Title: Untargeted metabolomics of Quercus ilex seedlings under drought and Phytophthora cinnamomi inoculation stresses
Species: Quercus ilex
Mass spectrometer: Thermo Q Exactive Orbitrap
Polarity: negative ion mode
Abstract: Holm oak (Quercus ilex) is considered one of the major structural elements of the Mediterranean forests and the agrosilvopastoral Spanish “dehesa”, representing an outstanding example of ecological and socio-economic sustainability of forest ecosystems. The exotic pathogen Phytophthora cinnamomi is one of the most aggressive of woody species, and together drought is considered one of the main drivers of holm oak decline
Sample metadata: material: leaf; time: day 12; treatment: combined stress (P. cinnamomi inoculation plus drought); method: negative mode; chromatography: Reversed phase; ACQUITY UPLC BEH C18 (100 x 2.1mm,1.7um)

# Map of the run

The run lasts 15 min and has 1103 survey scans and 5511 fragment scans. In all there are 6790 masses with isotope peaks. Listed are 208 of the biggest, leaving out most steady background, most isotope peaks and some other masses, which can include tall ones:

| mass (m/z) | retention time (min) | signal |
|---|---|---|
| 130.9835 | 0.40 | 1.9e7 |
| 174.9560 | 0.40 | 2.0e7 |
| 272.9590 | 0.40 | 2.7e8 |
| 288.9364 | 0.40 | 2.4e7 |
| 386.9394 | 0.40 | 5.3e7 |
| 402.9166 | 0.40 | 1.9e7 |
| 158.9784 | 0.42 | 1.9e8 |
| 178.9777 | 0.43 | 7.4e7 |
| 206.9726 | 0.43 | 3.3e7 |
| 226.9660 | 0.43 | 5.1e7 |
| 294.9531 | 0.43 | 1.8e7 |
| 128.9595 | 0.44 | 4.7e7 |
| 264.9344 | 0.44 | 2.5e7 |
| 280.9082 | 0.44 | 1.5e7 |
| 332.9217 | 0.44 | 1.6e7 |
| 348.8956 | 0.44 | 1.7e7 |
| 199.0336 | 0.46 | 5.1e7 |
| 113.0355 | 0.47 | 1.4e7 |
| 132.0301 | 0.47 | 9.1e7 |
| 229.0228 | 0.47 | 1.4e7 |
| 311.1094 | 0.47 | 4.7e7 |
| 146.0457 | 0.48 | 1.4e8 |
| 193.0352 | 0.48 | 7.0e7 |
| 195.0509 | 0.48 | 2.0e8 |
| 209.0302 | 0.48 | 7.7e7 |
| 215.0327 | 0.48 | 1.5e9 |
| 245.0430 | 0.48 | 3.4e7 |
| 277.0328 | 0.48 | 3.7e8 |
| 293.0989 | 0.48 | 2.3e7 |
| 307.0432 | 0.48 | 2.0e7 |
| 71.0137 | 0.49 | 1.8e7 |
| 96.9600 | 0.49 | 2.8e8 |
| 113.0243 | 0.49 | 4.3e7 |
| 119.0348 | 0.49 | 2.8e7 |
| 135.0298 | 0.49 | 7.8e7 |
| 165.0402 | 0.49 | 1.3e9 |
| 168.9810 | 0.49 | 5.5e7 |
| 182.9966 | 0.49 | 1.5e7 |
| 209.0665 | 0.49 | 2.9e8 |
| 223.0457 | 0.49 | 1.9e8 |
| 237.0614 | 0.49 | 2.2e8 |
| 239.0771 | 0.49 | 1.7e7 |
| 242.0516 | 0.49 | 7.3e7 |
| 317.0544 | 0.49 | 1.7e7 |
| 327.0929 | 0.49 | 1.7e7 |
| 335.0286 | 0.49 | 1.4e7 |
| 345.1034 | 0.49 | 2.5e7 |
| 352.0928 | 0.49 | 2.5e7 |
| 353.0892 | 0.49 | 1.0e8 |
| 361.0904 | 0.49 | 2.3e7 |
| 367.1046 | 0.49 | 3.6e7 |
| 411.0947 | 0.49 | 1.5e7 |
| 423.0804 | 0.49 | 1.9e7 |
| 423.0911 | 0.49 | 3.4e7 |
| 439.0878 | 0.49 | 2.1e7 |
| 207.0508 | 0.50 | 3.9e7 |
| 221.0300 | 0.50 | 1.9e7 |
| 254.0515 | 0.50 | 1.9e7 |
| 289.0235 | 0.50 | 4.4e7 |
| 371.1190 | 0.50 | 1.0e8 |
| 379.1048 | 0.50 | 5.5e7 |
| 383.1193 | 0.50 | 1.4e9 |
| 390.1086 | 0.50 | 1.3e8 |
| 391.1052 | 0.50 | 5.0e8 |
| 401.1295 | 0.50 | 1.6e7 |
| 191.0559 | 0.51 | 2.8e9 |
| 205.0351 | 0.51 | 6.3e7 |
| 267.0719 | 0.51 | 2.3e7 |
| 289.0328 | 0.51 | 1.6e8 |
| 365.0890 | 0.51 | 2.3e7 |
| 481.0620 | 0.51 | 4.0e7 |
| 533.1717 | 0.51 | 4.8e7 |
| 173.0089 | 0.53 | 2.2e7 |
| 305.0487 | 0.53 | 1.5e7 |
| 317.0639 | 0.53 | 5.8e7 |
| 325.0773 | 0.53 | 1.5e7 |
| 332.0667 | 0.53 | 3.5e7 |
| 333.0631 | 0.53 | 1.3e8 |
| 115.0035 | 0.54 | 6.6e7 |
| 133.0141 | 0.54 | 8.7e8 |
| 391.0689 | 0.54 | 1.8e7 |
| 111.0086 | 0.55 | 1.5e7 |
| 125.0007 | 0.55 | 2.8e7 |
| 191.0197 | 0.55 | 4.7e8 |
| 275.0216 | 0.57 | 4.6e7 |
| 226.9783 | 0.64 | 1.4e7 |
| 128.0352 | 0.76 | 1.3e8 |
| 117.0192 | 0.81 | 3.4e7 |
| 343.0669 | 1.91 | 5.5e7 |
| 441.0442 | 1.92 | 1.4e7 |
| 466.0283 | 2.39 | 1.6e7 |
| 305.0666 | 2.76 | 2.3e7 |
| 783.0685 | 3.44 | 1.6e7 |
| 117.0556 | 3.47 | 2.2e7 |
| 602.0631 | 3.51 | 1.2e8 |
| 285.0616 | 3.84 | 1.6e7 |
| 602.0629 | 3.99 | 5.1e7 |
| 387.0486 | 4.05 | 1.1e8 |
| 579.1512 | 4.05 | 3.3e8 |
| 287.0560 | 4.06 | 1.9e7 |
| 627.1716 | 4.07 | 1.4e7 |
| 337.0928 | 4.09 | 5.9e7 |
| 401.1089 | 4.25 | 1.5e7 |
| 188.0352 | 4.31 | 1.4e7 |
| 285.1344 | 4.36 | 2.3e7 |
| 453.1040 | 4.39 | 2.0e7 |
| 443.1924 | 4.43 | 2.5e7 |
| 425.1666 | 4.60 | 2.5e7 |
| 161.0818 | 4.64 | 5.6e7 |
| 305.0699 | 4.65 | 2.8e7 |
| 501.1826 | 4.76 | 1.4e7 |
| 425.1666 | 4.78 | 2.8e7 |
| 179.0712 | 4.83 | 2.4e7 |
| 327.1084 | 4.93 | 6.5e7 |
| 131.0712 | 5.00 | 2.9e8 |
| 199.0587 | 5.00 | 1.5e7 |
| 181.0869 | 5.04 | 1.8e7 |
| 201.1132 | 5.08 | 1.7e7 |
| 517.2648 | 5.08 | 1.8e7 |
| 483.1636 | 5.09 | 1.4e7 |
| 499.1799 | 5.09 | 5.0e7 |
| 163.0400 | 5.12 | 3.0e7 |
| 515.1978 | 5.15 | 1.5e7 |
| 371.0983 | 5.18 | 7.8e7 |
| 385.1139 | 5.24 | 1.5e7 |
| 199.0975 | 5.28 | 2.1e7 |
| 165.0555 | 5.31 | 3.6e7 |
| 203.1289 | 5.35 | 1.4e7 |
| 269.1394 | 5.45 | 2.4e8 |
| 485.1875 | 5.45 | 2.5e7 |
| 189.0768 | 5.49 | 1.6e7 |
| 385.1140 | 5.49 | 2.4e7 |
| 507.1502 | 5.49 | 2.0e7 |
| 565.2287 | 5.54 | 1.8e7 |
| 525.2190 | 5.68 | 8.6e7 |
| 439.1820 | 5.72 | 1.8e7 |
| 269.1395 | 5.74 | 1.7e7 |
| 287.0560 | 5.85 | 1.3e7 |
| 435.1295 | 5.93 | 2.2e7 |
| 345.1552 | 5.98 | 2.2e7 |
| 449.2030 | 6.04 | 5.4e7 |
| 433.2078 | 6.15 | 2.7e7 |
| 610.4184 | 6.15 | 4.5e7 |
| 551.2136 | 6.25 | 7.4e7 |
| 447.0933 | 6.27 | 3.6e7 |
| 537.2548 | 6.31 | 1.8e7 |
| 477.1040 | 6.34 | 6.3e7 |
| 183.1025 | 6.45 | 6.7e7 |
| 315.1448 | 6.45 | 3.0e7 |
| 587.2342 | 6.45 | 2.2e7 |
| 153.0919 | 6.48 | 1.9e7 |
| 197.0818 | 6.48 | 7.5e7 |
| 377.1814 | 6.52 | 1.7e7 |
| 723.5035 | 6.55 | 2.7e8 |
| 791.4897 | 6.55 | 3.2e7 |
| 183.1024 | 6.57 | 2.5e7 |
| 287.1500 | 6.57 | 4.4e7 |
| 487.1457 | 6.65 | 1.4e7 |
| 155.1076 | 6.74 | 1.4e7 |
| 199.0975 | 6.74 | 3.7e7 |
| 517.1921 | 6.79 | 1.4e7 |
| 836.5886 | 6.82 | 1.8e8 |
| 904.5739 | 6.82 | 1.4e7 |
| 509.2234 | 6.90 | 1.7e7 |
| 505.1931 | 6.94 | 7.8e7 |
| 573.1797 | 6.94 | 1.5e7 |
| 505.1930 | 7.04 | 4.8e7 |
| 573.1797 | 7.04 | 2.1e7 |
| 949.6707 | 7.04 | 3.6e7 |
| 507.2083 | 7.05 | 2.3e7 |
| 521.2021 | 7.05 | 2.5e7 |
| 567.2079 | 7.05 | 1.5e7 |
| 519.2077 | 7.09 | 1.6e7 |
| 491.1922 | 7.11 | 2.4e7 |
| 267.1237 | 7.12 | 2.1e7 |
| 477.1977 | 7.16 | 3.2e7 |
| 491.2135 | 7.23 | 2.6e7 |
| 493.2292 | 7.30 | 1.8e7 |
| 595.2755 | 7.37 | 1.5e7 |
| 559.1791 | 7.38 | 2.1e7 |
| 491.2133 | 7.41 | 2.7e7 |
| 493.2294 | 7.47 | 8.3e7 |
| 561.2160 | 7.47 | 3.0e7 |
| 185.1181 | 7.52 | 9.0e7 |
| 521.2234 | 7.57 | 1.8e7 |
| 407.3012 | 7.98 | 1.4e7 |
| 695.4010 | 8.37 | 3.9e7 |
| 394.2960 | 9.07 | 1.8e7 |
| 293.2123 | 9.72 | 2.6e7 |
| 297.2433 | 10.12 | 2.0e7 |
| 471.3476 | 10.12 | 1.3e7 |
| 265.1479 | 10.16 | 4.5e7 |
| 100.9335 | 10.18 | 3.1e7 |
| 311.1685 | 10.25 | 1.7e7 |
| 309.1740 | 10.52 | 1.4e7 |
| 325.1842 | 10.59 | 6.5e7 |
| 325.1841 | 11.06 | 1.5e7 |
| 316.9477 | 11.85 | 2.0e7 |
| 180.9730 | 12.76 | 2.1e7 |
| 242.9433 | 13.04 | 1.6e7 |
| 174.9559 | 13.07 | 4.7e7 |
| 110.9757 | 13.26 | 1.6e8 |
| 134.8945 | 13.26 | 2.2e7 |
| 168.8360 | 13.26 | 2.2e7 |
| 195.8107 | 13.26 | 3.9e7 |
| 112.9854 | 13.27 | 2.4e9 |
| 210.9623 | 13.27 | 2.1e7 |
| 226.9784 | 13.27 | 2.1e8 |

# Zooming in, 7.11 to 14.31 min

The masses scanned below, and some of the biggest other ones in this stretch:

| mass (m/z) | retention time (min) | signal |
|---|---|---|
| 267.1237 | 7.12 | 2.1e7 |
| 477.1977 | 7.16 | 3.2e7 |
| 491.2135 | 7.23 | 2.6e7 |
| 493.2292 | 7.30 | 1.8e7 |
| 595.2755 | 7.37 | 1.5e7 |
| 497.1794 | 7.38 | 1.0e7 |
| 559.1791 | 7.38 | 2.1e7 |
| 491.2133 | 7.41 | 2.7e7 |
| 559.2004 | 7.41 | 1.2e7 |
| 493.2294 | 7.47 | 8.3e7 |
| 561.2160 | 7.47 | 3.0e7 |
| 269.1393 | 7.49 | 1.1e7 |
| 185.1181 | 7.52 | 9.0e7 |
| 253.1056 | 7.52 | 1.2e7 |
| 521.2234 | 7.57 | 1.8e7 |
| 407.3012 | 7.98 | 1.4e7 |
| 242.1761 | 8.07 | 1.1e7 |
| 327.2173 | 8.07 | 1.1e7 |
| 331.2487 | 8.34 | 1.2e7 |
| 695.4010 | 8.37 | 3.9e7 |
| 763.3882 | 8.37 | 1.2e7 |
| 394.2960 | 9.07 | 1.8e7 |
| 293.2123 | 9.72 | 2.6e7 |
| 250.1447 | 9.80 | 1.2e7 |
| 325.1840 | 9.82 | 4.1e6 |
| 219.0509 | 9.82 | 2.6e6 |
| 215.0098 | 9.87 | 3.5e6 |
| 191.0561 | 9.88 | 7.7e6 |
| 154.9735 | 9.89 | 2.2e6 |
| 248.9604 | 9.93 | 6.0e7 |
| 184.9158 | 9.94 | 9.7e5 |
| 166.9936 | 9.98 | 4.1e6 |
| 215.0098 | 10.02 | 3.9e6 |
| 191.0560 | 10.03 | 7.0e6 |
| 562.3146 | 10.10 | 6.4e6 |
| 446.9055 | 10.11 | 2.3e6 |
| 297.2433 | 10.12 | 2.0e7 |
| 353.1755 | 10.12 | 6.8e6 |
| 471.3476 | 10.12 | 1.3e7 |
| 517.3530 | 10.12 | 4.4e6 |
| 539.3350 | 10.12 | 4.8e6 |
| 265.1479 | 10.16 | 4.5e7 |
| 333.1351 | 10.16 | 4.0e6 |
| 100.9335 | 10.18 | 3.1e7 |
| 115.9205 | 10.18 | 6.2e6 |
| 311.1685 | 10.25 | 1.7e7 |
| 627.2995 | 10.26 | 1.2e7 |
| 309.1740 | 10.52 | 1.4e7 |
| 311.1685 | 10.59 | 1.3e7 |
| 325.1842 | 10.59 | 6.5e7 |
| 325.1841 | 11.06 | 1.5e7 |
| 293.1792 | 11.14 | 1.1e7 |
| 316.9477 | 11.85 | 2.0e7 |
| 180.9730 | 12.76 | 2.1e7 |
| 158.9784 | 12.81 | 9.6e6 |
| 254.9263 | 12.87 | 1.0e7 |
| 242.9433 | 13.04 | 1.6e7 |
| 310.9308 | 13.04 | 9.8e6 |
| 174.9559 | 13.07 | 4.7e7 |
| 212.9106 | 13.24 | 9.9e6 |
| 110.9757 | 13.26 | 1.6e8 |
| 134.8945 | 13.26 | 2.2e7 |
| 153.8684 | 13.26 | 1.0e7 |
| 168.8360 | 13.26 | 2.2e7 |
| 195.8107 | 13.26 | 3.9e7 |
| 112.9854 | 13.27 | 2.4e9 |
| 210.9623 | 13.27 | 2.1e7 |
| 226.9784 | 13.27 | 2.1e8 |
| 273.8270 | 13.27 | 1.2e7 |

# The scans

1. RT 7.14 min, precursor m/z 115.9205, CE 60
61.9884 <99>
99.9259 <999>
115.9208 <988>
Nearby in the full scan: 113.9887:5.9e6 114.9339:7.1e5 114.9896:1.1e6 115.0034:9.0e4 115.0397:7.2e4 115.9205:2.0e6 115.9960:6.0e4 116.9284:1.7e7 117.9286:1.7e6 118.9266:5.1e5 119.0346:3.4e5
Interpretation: Likely inorganic or metal-containing ion. Confidence 0.80.

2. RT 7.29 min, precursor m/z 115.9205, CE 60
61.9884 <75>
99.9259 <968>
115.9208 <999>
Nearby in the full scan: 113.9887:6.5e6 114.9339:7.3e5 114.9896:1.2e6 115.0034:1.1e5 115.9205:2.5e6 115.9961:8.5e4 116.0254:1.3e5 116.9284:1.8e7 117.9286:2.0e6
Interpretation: Likely inorganic or metal-containing ion. Confidence 0.80.

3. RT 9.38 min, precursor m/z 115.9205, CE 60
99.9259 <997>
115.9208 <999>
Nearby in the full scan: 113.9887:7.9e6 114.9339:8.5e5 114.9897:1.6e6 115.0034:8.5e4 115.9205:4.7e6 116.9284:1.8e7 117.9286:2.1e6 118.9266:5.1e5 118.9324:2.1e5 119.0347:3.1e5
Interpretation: Likely inorganic or metal-containing ion. Confidence 0.80.

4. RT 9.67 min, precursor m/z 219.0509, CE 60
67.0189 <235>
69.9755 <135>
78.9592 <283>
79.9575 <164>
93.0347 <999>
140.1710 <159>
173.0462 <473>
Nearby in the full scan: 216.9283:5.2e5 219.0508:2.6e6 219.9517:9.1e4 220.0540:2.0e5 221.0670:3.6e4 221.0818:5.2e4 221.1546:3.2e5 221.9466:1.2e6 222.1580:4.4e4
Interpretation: Composition C8H11O7-; not identified further. Confidence 0.99. Class: Organooxygen compounds.
Annotated peaks:
m/z 67.0189 C4H3O- (C4H8O6 lost)
m/z 93.0347 C6H5O- (C2H6O6 lost)
m/z 173.0462 C7H9O5- (CH2O2 lost)

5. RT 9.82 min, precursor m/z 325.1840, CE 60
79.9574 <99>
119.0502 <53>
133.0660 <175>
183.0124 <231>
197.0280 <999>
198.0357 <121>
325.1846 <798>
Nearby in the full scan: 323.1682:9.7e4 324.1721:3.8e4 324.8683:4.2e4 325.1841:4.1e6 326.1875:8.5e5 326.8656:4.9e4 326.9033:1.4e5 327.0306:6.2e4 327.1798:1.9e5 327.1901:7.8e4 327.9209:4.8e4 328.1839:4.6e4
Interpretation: C18H29O3S-; most likely C18H30O3S as [M-H]-. No structure assigned. Confidence 0.99. Class: Benzene and substituted derivatives.
Possible structures for C18H30O3S [M-H]- (probability):
4-dodecan-3-ylbenzenesulfonic acid, CCCCCCCCCC(CC)c1ccc(S(=O)(=O)O)cc1, p=13%
other, p=87%
Annotated peaks:
m/z 119.0502 C8H7O-
m/z 133.0660 C9H9O- (C9H20O2S lost)
m/z 183.0124 C8H7O3S- (C10H22 lost)
m/z 197.0280 C9H9O3S- (C9H20 lost)
m/z 198.0357 C9H10O3S-•
m/z 325.1846 C18H29O3S- precursor

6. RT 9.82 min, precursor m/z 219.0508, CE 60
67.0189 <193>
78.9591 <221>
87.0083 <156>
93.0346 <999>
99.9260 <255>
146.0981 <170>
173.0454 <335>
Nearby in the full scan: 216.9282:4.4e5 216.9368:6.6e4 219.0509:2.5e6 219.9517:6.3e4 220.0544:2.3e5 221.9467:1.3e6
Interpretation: Composition C8H11O7-; not identified further. Confidence 0.99. Class: Organooxygen compounds.
Annotated peaks:
m/z 67.0189 C4H3O- (C4H8O6 lost)
m/z 87.0083 C3H3O3- (C5H8O4 lost)
m/z 93.0346 C6H5O- (C2H6O6 lost)
m/z 173.0454 C7H9O5- (CH2O2 lost)

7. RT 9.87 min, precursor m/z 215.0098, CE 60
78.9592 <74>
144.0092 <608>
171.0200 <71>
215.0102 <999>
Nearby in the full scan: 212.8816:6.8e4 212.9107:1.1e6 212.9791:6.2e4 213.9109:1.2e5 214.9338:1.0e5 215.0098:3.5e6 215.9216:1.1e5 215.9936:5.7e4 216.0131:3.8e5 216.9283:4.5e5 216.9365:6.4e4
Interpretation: C10H3N2O4-; most likely C10H4N2O4 as [M-H]-. No structure assigned. Confidence 0.99.
Possible structures for C10H4N2O4 [M-H]- (probability):
pyrrolo[3,4-f]isoindole-1,3,5,7-tetrone, O=c1[nH]c(=O)c2cc3c(=O)[nH]c(=O)c3cc12, p=49%
pyrrolo[3,4-e]isoindole-1,3,6,8-tetrone, O=c1[nH]c(=O)c2c1ccc1c(=O)[nH]c(=O)c12, p=11%
3,5-diiminofuro[3,4-f][2]benzofuran-1,7-dione, N=c1oc(=O)c2cc3c(=O)oc(=N)c3cc12, p=4%
other, p=36%

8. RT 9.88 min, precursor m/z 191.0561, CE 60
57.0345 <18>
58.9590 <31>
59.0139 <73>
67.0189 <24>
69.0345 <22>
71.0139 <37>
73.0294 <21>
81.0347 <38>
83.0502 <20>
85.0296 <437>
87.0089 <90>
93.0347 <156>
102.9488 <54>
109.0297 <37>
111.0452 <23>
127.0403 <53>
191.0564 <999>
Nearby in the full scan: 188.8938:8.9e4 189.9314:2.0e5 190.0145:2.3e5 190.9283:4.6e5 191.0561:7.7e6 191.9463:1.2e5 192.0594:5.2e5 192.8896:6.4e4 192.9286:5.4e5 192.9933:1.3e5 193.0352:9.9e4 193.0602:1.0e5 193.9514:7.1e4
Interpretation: Putatively Quinic acid (C7H12O6, [M-H]-): O=C(O)C1(O)CC(O)C(O)C(O)C1. Class: Organic oxygen compounds > Organooxygen compounds.
Annotated peaks:
m/z 57.0345 C3H5O- (C4H6O5 lost)
m/z 59.0139 C2H3O2- acetate or sugar cross-ring ion
m/z 67.0189 C4H3O- (C3H8O5 lost)
m/z 69.0345 C4H5O- (C3H6O5 lost)
m/z 71.0139 C3H3O2- (C4H8O4 lost)
m/z 73.0294 C3H5O2- (C4H6O4 lost)
m/z 81.0347 C5H5O- (C2H6O5 lost)
m/z 83.0502 C5H7O- (C2H4O5 lost)
m/z 85.0296 C4H5O2- (C3H6O4 lost)
m/z 87.0089 C3H3O3- (C4H8O3 lost)
m/z 93.0347 C6H5O-
m/z 109.0297 C6H5O2-
m/z 111.0452 C6H7O2- (CH4O4 lost)
m/z 127.0403 C6H7O3- (CH2O2 + H2O lost)
m/z 191.0564 C7H11O6- precursor

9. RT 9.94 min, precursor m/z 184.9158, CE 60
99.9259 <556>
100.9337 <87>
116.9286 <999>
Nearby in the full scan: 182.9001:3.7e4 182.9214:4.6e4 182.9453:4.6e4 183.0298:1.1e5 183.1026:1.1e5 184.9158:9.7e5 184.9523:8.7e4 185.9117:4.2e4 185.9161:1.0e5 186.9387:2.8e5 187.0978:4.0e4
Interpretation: Likely inorganic or metal-containing ion. Confidence 0.80.

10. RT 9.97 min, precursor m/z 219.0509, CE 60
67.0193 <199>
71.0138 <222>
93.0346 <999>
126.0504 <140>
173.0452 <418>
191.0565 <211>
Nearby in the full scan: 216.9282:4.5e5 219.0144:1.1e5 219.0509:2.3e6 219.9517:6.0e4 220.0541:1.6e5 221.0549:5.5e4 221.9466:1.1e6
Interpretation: Composition C8H11O7-; not identified further. Confidence 1.00.
Annotated peaks:
m/z 67.0193 C4H3O- (C4H8O6 lost)
m/z 71.0138 C3H3O2- (C5H8O5 lost)
m/z 93.0346 C6H5O- (C2H6O6 lost)
m/z 173.0452 C7H9O5- (CH2O2 lost)
m/z 191.0565 C7H11O6- (CO lost)

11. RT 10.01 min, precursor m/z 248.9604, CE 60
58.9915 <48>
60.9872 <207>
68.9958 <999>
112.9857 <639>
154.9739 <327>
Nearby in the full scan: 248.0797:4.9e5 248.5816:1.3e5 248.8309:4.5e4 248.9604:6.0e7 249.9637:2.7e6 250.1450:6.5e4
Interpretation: Likely inorganic or metal-containing ion. Confidence 0.80.

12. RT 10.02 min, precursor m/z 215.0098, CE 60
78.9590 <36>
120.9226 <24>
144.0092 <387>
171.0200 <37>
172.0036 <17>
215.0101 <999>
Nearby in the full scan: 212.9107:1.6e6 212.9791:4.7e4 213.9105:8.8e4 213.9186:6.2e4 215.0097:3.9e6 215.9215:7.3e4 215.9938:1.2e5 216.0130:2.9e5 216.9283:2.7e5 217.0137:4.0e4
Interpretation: C10H3N2O4-; most likely C10H4N2O4 as [M-H]-. No structure assigned. Confidence 0.99.
Possible structures for C10H4N2O4 [M-H]- (probability):
pyrrolo[3,4-f]isoindole-1,3,5,7-tetrone, O=c1[nH]c(=O)c2cc3c(=O)[nH]c(=O)c3cc12, p=49%
pyrrolo[3,4-e]isoindole-1,3,6,8-tetrone, O=c1[nH]c(=O)c2c1ccc1c(=O)[nH]c(=O)c12, p=11%
3,5-diiminofuro[3,4-f][2]benzofuran-1,7-dione, N=c1oc(=O)c2cc3c(=O)oc(=N)c3cc12, p=4%
other, p=36%

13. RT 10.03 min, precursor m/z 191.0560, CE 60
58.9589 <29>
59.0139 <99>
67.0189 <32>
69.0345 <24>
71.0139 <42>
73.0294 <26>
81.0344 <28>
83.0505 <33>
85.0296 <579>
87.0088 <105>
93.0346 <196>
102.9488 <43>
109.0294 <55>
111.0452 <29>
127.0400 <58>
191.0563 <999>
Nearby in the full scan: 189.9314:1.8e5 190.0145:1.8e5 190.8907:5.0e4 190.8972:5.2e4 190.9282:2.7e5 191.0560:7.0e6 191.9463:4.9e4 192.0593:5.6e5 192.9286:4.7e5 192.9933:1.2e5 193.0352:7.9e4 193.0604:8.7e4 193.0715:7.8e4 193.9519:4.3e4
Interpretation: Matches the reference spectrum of Quinic acid. Formula C7H12O6, ion [M-H]-, structure O=C(O)C1(O)CC(O)C(O)C(O)C1. Compound class: Organic oxygen compounds / Organooxygen compounds.
Annotated peaks:
m/z 59.0139 C2H3O2- acetate or sugar cross-ring ion
m/z 67.0189 C4H3O- (C3H8O5 lost)
m/z 69.0345 C4H5O- (C3H6O5 lost)
m/z 71.0139 C3H3O2- (C4H8O4 lost)
m/z 73.0294 C3H5O2- (C4H6O4 lost)
m/z 81.0344 C5H5O- (C2H6O5 lost)
m/z 83.0505 C5H7O- (C2H4O5 lost)
m/z 85.0296 C4H5O2- (C3H6O4 lost)
m/z 87.0088 C3H3O3- (C4H8O3 lost)
m/z 93.0346 C6H5O-
m/z 109.0294 C6H5O2-
m/z 111.0452 C6H7O2- (CH4O4 lost)
m/z 127.0400 C6H7O3- (CH2O2 + H2O lost)
m/z 191.0563 C7H11O6- precursor

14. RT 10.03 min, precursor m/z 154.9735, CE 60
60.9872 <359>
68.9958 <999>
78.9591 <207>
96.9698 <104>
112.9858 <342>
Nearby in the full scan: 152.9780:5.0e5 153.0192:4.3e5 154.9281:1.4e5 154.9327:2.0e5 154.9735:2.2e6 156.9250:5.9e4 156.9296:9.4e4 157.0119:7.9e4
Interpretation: Likely inorganic or metal-containing ion. Confidence 0.80.

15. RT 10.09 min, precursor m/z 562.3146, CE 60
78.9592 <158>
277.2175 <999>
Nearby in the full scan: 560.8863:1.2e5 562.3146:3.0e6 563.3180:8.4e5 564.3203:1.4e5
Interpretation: Composition C27H49NO9P-; not identified further. Confidence 1.00. Class: Glycerophospholipids.
Annotated peaks:
m/z 78.9592 O3P-
m/z 277.2175 C18H29O2-

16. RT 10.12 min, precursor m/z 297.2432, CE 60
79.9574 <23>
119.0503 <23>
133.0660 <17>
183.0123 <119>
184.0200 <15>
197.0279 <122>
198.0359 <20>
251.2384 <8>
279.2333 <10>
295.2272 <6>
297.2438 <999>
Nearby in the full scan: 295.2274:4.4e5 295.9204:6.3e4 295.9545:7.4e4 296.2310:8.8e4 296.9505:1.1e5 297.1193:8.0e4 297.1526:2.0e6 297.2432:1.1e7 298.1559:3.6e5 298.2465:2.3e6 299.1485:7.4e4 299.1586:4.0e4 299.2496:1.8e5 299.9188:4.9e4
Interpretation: Composition C18H33O3-; not identified further.

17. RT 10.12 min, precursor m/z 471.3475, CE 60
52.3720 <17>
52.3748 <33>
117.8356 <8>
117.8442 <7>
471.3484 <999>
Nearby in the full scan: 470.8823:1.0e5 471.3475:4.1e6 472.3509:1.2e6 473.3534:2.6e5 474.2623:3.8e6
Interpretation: Ion formula probably C30H47O4-. A better scan would help confirm this.

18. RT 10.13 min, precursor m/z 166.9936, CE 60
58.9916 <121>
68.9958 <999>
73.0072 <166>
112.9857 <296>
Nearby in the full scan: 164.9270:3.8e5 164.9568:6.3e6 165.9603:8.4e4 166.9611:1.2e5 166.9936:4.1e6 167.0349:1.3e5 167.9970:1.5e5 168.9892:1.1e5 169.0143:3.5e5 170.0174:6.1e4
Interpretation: Likely Hexafluoro-2-propanol, OC(C(F)(F)F)C(F)(F)F (C3H2F6O, [M-H]-). Confidence 0.72.
Possible structures for C3H2F6O [M-H]- (probability):
Hexafluoro-2-propanol, OC(C(F)(F)F)C(F)(F)F, p=72%
other, p=28%
Annotated peaks:
m/z 68.9958 CF3- (C2HF3O lost)

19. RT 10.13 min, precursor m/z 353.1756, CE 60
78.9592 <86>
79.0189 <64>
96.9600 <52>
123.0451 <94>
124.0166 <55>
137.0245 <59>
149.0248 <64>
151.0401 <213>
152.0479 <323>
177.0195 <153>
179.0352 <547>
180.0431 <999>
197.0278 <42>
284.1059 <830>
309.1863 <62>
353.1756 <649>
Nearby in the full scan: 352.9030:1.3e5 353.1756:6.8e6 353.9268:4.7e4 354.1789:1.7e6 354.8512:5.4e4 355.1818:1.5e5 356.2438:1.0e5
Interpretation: C22H25O4-; most likely C22H26O4 as [M-H]-. No structure assigned. Confidence 0.99.
Possible structures for C22H26O4 [M-H]- (probability):
CC(C)=CCOc1c(C)c(O)c(C(=O)CCc2ccccc2)c(O)c1C (in silico), p=9%
CC(C)=CCOc1c(C)c(O)c(C)c(O)c1C(=O)CCc1ccccc1 (in silico), p=4%
other, p=87%
Annotated peaks:
m/z 79.0189 C5H3O-
m/z 123.0451 C7H7O2-
m/z 137.0245 C7H5O3-
m/z 149.0248 C8H5O3-
m/z 151.0401 C8H7O3-
m/z 152.0479 C8H8O3-•
m/z 177.0195 C9H5O4- (C13H20 lost)
m/z 179.0352 C9H7O4- (C13H18 lost)
m/z 180.0431 C9H8O4-•
m/z 284.1059 C17H16O4-•
m/z 309.1863 C21H25O2- (CO2 lost)
m/z 353.1756 C22H25O4- precursor

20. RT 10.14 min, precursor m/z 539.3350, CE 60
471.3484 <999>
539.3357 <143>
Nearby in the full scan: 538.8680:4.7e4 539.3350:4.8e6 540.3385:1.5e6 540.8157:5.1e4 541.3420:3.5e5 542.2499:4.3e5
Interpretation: Appears at about the same time as scan 17, and together they fit one molecule, C30H48O4, as [M-H]- there and [M-H+HCOONa]- here. The ion is then C31H48NaO6-.
Annotated peaks:
m/z 471.3484 C30H47O4- (CHNaO2 lost)
m/z 539.3357 C31H48NaO6- precursor

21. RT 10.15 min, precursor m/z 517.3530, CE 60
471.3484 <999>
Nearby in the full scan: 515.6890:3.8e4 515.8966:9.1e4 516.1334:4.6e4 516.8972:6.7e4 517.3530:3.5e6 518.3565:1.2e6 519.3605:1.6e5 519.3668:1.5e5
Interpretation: Comes out with scan 17, and the two masses fit one molecule, C30H48O4, as [M-H]- there and [M+HCOO]- here. The ion is then C31H49O6-.
Annotated peaks:
m/z 471.3484 C30H47O4- (CH2O2 lost)

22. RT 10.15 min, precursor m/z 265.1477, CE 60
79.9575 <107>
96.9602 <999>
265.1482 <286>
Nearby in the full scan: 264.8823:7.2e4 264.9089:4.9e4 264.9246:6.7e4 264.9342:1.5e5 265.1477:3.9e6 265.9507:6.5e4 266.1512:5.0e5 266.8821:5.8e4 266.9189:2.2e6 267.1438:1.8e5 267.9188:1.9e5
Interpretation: [M-H]- of C12H26O4S: Dodecyl sulfate, CCCCCCCCCCCCOS(=O)(=O)O, or an isomer much like it. Confidence 0.91. Class: Organic sulfuric acids and derivatives.
Annotated peaks:
m/z 96.9602 HO4S- (C12H24 lost)
m/z 265.1482 C12H25O4S- precursor

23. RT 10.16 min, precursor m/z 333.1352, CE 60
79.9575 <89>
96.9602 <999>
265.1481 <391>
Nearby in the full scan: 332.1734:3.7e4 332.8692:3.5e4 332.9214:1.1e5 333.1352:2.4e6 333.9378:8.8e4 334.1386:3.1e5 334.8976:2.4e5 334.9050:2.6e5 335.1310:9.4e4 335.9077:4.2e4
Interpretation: Appears at about the same time as scan 22, and the two masses fit one molecule, C12H26O4S, as [M-H]- there and [M-H+HCOONa]- here. [M-H+HCOONa]- of C12H26O4S; probably Dodecyl sulfate, CCCCCCCCCCCCOS(=O)(=O)O or a near isomer. Confidence 0.82. Class: Organic sulfuric acids and derivatives. Another ion of the same compound would help confirm this.
Annotated peaks:
m/z 96.9602 HO4S-
m/z 265.1481 C12H25O4S- (CHNaO2 lost)

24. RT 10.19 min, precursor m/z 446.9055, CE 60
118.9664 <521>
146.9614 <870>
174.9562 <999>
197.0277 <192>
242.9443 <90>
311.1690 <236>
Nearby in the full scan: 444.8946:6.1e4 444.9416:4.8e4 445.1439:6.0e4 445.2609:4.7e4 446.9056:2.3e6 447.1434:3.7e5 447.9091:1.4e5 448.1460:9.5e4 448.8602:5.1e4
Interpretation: Likely inorganic or metal-containing ion. Confidence 0.80.

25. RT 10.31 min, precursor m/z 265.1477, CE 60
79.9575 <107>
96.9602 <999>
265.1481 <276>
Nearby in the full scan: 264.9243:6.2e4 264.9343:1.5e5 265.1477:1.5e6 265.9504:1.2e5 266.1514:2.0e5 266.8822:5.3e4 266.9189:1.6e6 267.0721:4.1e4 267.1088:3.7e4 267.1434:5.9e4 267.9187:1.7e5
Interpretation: [M-H]- of C12H26O4S: Dodecyl sulfate, CCCCCCCCCCCCOS(=O)(=O)O, or an isomer much like it. Confidence 0.91. Class: Organic sulfuric acids and derivatives.
Annotated peaks:
m/z 96.9602 HO4S- (C12H24 lost)
m/z 265.1481 C12H25O4S- precursor

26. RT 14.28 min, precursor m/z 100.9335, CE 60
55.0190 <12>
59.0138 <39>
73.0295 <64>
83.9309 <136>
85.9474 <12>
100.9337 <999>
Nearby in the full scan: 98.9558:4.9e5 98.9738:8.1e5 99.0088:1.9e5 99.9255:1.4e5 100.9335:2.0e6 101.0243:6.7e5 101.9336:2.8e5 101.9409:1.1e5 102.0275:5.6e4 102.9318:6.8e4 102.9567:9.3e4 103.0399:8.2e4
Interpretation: No confident formula. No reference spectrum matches.

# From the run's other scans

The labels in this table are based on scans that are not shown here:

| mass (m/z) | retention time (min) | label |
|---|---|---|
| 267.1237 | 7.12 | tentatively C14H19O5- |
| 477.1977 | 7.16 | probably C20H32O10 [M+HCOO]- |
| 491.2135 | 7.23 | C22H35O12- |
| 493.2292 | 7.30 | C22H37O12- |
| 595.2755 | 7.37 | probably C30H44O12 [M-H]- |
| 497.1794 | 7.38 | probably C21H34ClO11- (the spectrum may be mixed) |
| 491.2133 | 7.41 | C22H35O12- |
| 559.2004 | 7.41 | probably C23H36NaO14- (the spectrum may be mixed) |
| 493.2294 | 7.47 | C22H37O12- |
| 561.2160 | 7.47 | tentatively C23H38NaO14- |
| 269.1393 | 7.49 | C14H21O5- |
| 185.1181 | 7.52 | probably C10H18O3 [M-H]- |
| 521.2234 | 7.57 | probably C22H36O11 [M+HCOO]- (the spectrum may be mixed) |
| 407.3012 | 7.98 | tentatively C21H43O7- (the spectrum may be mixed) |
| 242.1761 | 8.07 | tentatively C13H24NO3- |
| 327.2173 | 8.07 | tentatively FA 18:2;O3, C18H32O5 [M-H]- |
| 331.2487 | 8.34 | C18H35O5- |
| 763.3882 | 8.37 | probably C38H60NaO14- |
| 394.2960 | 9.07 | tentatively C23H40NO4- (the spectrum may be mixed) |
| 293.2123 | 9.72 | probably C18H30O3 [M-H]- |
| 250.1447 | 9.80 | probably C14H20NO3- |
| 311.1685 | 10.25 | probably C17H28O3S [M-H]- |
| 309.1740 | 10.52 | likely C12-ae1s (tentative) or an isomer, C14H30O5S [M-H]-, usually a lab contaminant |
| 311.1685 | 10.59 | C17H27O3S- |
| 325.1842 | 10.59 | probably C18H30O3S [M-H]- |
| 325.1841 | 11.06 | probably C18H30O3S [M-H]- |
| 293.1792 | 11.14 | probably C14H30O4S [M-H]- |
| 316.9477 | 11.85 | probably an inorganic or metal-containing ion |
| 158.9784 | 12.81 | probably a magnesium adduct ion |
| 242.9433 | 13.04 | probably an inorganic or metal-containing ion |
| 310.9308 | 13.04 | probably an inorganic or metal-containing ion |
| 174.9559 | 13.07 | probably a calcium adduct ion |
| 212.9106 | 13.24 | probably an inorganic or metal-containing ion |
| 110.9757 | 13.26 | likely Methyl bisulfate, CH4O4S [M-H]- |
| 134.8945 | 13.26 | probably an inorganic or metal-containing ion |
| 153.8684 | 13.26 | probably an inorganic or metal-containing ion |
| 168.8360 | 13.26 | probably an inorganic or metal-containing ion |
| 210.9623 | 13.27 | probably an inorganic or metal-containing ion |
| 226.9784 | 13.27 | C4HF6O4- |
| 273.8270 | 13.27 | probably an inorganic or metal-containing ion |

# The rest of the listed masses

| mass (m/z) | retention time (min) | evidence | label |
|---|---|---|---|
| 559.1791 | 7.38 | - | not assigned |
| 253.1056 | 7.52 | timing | probably [M-H+HCOONa]- of the molecule that gives 185.1181 (C10H18O3) |
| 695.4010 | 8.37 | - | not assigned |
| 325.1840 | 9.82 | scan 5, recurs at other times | probably C18H30O3S [M-H]- (perhaps background, or a peak's tail) |
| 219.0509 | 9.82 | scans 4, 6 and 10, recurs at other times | C8H11O7- (perhaps background, or a peak's tail) |
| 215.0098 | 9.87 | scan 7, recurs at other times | probably C10H4N2O4 [M-H]- (perhaps background, or a peak's tail) |
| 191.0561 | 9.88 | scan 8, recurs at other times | putatively Quinic acid, C7H12O6 [M-H]- (perhaps background, or a peak's tail) |
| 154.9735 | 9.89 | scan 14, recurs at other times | probably an inorganic or metal-containing ion (perhaps background, or a peak's tail) |
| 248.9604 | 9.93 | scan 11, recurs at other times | probably an inorganic or metal-containing ion (perhaps background, or a peak's tail) |
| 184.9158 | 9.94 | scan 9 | probably an inorganic or metal-containing ion |
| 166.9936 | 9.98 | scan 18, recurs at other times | likely Hexafluoro-2-propanol, C3H2F6O [M-H]- (perhaps background, or a peak's tail) |
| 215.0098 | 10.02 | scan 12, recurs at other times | probably C10H4N2O4 [M-H]- (perhaps background, or a peak's tail) |
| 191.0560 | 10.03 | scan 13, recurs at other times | putatively Quinic acid, C7H12O6 [M-H]- (perhaps background, or a peak's tail) |
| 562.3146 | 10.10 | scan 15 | C27H49NO9P- |
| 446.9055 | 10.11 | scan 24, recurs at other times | probably an inorganic or metal-containing ion (perhaps background, or a peak's tail) |
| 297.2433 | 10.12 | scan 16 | probably C18H33O3- |
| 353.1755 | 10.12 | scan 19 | probably C22H26O4 [M-H]- |
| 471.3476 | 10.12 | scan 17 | tentatively C30H47O4-, which with 517.3530 and 539.3350 fits [M-H]- of C30H48O4 |
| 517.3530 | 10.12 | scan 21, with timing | probably [M+HCOO]- of the molecule that gives 471.3476 (tentatively C30H48O4) |
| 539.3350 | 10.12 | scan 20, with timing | probably [M-H+HCOONa]- of the molecule that gives 471.3476 (tentatively C30H48O4) |
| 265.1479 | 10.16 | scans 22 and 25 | Dodecyl sulfate or an isomer, C12H26O4S [M-H]-, usually a lab contaminant |
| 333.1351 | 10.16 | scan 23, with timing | probably [M-H+HCOONa]- of the molecule that gives 265.1479 (Dodecyl sulfate or an isomer), usually a lab contaminant |
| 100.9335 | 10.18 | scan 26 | not assigned |
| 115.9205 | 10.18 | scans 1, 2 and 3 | probably an inorganic or metal-containing ion |
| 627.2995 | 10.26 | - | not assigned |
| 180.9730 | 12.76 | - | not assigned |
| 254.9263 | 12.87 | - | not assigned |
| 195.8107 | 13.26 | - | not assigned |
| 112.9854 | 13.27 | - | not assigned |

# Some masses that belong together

- At 7.52 min, 2 masses probably come from one molecule, C10H18O3: 185.1181 [M-H]- and 253.1056 [M-H+HCOONa]-.
- At 10.12 min, 3 masses probably come from one molecule, C30H48O4: 471.3476 [M-H]-, 517.3530 [M+HCOO]- and 539.3350 [M-H+HCOONa]-.
- At 10.16 min, 2 masses probably come from one molecule, Dodecyl sulfate or an isomer (C12H26O4S), usually a lab contaminant: 265.1479 [M-H]- and 333.1351 [M-H+HCOONa]-.